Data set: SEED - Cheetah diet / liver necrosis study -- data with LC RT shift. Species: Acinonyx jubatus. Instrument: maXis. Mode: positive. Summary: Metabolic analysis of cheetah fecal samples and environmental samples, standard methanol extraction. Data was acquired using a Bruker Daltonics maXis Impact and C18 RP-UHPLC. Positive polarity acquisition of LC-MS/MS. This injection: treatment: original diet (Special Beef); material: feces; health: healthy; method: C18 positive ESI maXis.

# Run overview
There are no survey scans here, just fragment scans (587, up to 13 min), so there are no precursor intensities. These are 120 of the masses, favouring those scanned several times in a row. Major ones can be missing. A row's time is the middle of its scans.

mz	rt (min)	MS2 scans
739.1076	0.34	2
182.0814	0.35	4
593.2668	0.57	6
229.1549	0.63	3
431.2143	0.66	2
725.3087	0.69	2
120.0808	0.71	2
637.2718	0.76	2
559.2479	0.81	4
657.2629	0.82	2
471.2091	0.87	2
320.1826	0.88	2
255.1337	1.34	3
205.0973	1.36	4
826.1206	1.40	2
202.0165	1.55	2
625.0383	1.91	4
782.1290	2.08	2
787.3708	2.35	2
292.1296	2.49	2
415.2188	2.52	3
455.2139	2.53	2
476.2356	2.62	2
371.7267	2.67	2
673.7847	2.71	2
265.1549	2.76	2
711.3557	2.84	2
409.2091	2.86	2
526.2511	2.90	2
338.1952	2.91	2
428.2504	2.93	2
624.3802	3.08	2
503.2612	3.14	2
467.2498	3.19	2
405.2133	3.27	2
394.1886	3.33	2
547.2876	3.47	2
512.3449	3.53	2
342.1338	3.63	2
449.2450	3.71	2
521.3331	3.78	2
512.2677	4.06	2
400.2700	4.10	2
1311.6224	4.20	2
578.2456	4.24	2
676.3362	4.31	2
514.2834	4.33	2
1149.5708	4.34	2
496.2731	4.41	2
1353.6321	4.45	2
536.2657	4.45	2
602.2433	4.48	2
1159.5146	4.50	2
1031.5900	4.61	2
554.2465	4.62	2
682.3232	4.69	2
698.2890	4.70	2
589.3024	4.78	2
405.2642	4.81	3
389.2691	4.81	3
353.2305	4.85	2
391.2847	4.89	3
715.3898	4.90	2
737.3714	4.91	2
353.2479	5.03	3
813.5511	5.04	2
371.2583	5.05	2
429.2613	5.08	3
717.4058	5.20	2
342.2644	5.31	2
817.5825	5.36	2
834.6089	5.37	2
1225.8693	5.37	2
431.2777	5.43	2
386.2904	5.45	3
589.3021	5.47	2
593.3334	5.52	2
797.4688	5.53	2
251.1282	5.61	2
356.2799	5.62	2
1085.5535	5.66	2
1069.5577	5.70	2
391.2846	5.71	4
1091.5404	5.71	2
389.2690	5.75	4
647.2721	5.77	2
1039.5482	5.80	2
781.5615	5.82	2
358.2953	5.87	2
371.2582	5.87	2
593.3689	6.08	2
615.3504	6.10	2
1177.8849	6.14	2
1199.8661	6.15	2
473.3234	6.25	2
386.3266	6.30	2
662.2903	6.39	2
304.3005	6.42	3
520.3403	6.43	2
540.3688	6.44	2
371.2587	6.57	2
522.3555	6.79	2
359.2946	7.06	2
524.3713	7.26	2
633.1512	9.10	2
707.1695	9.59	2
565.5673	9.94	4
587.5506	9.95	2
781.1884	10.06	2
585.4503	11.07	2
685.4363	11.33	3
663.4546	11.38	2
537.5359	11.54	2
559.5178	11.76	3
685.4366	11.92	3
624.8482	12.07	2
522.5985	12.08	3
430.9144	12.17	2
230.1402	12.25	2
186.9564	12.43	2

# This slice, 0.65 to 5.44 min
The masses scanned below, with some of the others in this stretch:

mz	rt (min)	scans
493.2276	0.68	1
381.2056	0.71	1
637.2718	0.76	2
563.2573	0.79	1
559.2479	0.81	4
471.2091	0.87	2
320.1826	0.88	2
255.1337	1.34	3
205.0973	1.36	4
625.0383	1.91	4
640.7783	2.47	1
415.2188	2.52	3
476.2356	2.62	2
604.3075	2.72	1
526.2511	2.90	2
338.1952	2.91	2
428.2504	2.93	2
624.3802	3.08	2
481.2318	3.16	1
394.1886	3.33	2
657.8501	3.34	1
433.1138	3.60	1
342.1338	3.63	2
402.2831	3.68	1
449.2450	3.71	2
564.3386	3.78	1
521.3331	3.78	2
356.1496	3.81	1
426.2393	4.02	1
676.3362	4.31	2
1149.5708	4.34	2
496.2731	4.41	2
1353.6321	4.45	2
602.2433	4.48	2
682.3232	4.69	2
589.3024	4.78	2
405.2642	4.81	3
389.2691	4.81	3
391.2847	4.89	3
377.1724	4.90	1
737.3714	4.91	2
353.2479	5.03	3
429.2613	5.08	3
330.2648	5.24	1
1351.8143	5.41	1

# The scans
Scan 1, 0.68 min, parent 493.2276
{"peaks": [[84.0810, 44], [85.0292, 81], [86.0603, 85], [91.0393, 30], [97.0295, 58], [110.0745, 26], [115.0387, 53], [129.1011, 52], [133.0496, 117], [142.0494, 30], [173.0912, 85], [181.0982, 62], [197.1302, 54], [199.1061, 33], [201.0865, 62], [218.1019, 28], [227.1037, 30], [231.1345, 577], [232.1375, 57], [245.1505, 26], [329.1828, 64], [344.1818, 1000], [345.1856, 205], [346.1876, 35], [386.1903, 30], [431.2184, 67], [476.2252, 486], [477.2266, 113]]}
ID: By mass alone: 133.0496 C5H9O4+, 115.0387 C5H7O3+, 86.0603 C4H8NO+.

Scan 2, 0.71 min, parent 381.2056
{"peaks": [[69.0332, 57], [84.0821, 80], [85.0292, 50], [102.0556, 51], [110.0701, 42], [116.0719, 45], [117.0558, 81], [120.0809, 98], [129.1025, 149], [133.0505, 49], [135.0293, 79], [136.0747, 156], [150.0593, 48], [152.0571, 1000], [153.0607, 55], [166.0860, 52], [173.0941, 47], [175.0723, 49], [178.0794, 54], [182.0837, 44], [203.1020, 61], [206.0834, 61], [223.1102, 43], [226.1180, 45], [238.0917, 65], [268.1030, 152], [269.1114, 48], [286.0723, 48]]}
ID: By mass alone: 129.1025 C6H13N2O+, 120.0809 C8H10N+, 69.0332 C4H5O+.

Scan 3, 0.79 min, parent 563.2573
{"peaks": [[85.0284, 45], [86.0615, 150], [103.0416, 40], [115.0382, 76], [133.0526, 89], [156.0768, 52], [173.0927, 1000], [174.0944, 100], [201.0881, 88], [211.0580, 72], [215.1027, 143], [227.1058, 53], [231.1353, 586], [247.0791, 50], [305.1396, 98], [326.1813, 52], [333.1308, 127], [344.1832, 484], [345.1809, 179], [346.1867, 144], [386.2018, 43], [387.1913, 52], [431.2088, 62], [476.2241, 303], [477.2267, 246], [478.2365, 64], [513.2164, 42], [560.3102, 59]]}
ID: Best ion formula, uncertain: C23H39N4O12+. (p = 0.62).
Peak formulas, by exact mass: m/z 85.0284 C4H5O2+; m/z 115.0382 C5H7O3+; m/z 156.0768 C6H10N3O2+; m/z 173.0927 C7H13N2O3+; m/z 201.0881 C8H13N2O4+; m/z 215.1027 C9H15N2O4+; m/z 326.1813 C13H28NO8+; m/z 344.1832 C17H28O7+•; m/z 386.2018 C15H32NO10+ (loss of C8H7N3O2); m/z 387.1913 C21H27N2O5+; m/z 476.2241 C20H34N3O10+ (loss of C3H5NO2)

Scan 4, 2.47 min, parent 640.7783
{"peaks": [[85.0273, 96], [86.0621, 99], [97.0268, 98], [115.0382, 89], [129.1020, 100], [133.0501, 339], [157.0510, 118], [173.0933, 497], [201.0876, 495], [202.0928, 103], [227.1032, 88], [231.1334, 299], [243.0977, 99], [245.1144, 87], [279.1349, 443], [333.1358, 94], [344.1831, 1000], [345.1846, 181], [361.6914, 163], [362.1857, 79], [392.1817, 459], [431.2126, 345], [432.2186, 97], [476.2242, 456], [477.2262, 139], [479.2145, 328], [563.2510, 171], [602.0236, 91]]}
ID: By mass alone: 157.0510 C8H5N4+, 133.0501 C5H9O4+, 129.1020 C6H13N2O+.

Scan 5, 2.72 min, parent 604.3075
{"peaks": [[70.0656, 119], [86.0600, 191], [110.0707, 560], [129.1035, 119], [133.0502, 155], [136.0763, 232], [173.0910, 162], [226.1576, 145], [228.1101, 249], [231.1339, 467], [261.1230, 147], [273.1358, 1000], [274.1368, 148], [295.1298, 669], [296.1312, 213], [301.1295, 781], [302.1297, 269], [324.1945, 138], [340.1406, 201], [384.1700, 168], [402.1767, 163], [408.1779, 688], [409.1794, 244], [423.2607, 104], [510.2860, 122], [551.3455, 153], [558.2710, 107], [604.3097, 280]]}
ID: By mass alone: 136.0763 C8H10NO+, 133.0502 C5H9O4+, 86.0600 C4H8NO+, 70.0656 C4H8N+. Possible markers: 136.0763 (tyrosine immonium).

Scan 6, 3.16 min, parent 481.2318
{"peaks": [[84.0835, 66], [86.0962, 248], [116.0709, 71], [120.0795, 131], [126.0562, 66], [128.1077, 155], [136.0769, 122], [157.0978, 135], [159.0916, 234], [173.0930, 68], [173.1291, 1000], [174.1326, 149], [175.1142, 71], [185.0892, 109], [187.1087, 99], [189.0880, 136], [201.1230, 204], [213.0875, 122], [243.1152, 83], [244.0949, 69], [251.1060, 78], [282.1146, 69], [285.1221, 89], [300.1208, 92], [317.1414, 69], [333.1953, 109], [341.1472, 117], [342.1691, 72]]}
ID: By mass alone: 173.1291 C8H17N2O2+, 159.0916 C10H11N2+, 157.0978 C7H13N2O2+, 116.0709 C5H10NO2+, 86.0962 C5H12N+. Possible markers: 159.0916 (tryptophan immonium), 86.0962 (leucine or isoleucine immonium).

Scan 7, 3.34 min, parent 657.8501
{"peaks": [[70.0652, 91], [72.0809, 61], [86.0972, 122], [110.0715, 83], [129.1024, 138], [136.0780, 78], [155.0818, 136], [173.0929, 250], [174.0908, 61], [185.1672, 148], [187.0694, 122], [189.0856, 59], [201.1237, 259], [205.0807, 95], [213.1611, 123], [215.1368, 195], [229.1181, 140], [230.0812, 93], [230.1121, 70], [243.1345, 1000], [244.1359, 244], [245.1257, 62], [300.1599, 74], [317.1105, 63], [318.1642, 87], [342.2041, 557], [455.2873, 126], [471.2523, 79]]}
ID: By mass alone: 155.0818 C7H11N2O2+, 129.1024 C6H13N2O+, 110.0715 C5H8N3+, 72.0809 C4H10N+, 70.0652 C4H8N+.

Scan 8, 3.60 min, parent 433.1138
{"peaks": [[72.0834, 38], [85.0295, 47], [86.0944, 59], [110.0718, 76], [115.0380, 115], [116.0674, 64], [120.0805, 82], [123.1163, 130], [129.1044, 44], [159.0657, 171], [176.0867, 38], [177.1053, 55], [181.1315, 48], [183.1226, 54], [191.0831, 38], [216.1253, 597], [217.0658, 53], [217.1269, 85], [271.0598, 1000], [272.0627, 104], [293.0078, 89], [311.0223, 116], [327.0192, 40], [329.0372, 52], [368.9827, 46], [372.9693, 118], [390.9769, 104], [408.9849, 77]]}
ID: Best ion formula, uncertain: C21H21O10+. (p = 0.66).
Peak formulas, by exact mass: m/z 123.1163 C9H15+; m/z 159.0657 C7H11O4+; m/z 217.0658 C16H9O+; m/z 271.0598 C15H11O5+ (loss of C6H10O5)

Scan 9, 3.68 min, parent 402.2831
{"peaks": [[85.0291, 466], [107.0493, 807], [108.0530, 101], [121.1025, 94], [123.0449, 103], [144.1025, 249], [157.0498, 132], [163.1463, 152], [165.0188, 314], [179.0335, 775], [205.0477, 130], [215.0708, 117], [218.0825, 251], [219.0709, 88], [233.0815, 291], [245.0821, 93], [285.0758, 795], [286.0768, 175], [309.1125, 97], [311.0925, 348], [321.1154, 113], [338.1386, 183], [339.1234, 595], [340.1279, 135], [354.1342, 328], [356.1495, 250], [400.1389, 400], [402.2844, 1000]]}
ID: By mass alone: 157.0498 C7H9O4+, 144.1025 C7H14NO2+, 107.0493 C7H7O+.

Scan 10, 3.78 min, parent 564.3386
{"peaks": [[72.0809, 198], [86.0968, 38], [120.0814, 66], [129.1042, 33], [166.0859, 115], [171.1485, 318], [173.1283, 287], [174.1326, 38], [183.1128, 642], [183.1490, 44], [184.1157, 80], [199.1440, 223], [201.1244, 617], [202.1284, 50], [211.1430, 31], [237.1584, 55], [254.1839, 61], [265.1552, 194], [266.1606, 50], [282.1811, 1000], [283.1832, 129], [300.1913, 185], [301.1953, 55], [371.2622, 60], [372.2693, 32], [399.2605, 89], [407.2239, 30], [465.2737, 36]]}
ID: By mass alone: 173.1283 C8H17N2O2+, 120.0814 C8H10N+, 72.0809 C4H10N+.

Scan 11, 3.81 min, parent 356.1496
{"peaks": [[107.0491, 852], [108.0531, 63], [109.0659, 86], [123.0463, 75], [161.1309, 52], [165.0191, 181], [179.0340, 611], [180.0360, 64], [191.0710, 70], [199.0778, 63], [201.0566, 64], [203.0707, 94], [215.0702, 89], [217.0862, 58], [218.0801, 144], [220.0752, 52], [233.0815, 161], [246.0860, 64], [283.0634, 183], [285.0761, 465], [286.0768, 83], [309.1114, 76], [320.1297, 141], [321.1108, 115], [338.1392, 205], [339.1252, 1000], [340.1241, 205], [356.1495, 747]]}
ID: Likely formula C20H21NO5 ([M+H]+, ion C20H22NO5+). (p = 0.91).
Peak formulas, by exact mass: m/z 107.0491 C7H7O+; m/z 165.0191 C8H5O4+ (loss of C12H17NO); m/z 179.0340 C9H7O4+ (loss of C11H15NO); m/z 191.0710 C11H11O3+ (loss of C9H11NO2); m/z 203.0707 C12H11O3+ (loss of C8H11NO2); m/z 215.0702 C13H11O3+ (loss of C7H11NO2); m/z 217.0862 C13H13O3+ (loss of C7H9NO2); m/z 220.0752 C15H10NO+ (loss of C5H12O4); m/z 233.0815 C13H13O4+ (loss of C7H9NO); m/z 285.0761 C16H13O5+ (loss of C4H9N); m/z 338.1392 C20H20NO4+ (loss of H2O); m/z 356.1495 precursor
Ranked candidates for C20H21NO5 [M+H]+: O=C1c2c(cc(O)c(C3CCCCN3)c2O)OCC1c1ccc(O)cc1 (in silico) (11%); O=c1cc(C2C=CC(O)=CC2)oc2cc(O)c(C3CCCCN3)c(O)c12 (in silico) (3%); not listed (86%)

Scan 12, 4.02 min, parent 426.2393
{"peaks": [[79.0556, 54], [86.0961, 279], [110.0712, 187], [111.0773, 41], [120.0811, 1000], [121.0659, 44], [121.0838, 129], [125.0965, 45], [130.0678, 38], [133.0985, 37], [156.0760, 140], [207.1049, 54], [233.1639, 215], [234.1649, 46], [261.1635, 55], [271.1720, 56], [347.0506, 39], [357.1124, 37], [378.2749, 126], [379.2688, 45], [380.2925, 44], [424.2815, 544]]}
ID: By mass alone: 120.0811 C8H10N+, 110.0712 C5H8N3+, 86.0961 C5H12N+. Possible markers: 120.0811 (phenylalanine immonium), 110.0712 (histidine immonium), 86.0961 (leucine or isoleucine immonium).

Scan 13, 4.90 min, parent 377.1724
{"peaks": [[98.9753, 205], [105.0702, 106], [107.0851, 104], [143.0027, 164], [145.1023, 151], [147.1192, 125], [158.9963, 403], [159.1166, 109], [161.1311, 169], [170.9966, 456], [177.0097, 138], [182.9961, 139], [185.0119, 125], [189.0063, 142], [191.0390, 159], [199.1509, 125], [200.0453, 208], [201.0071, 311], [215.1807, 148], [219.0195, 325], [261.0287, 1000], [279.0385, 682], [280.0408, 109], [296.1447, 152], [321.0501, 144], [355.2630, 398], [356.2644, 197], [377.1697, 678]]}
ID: By mass alone: 159.1166 C12H15+, 107.0851 C8H11+, 105.0702 C8H9+.

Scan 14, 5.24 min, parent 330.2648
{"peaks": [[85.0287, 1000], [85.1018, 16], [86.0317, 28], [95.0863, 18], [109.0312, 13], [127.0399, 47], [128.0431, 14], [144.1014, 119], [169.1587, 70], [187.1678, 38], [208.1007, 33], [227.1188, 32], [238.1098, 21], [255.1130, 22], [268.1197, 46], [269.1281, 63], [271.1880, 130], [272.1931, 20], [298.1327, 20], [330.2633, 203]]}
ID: Best ion formula, uncertain: C18H36NO4+. This scan alone may not settle the call. (p = 0.89).
Peak formulas, by exact mass: m/z 85.0287 C4H5O2+; m/z 127.0399 C6H7O3+; m/z 144.1014 C7H14NO2+ (loss of C11H22O2); m/z 169.1587 C11H21O+ (loss of C7H15NO3); m/z 330.2633 precursor

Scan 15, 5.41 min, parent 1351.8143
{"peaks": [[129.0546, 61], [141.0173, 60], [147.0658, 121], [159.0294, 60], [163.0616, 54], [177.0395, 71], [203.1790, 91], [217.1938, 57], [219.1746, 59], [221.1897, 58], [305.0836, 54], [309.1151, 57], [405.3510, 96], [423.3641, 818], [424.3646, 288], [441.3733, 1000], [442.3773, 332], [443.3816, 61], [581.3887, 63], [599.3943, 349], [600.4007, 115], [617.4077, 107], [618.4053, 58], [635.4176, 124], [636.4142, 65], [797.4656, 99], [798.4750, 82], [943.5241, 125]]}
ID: By mass alone: 159.0294 C6H7O5+, 147.0658 C6H11O4+, 129.0546 C6H9O3+.

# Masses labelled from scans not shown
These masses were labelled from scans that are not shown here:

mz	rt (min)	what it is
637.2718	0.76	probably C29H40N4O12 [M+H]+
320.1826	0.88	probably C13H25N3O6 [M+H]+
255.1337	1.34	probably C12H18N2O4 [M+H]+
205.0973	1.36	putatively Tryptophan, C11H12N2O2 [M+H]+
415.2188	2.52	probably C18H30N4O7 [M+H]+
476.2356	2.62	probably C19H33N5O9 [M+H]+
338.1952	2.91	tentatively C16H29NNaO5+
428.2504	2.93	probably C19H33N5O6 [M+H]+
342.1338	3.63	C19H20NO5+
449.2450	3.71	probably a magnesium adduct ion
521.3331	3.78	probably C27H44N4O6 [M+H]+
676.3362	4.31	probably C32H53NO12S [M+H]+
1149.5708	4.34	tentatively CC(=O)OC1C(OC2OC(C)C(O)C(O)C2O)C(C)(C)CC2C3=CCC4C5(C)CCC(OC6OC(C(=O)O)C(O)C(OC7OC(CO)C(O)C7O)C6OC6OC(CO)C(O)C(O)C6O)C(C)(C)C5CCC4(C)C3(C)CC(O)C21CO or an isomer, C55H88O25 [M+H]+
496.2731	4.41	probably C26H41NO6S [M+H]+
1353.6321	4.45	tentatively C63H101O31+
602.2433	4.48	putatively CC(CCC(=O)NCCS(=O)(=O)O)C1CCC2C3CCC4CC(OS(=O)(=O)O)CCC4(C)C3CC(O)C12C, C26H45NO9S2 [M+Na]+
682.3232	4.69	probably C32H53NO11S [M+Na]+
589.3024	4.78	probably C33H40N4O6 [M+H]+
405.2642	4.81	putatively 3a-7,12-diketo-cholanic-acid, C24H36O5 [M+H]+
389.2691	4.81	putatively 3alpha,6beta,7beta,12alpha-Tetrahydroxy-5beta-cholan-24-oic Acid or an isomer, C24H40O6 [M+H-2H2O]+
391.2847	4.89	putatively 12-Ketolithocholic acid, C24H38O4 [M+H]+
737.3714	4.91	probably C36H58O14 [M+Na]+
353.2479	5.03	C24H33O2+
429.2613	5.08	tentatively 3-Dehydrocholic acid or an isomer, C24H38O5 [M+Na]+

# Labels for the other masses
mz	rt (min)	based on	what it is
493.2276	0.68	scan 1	unassigned
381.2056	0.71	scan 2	unassigned
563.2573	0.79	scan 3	tentatively C23H39N4O12+
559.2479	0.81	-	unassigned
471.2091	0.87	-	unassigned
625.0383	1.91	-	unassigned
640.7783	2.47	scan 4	unassigned
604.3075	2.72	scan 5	unassigned
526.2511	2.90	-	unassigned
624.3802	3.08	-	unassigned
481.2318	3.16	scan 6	unassigned
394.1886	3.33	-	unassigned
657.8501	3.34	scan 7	unassigned
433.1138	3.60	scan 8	tentatively C21H21O10+
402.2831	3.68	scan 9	unassigned
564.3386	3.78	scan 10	unassigned
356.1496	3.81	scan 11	probably C20H21NO5 [M+H]+
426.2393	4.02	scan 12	unassigned
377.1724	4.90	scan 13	unassigned
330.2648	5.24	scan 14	tentatively C18H36NO4+
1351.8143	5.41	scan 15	unassigned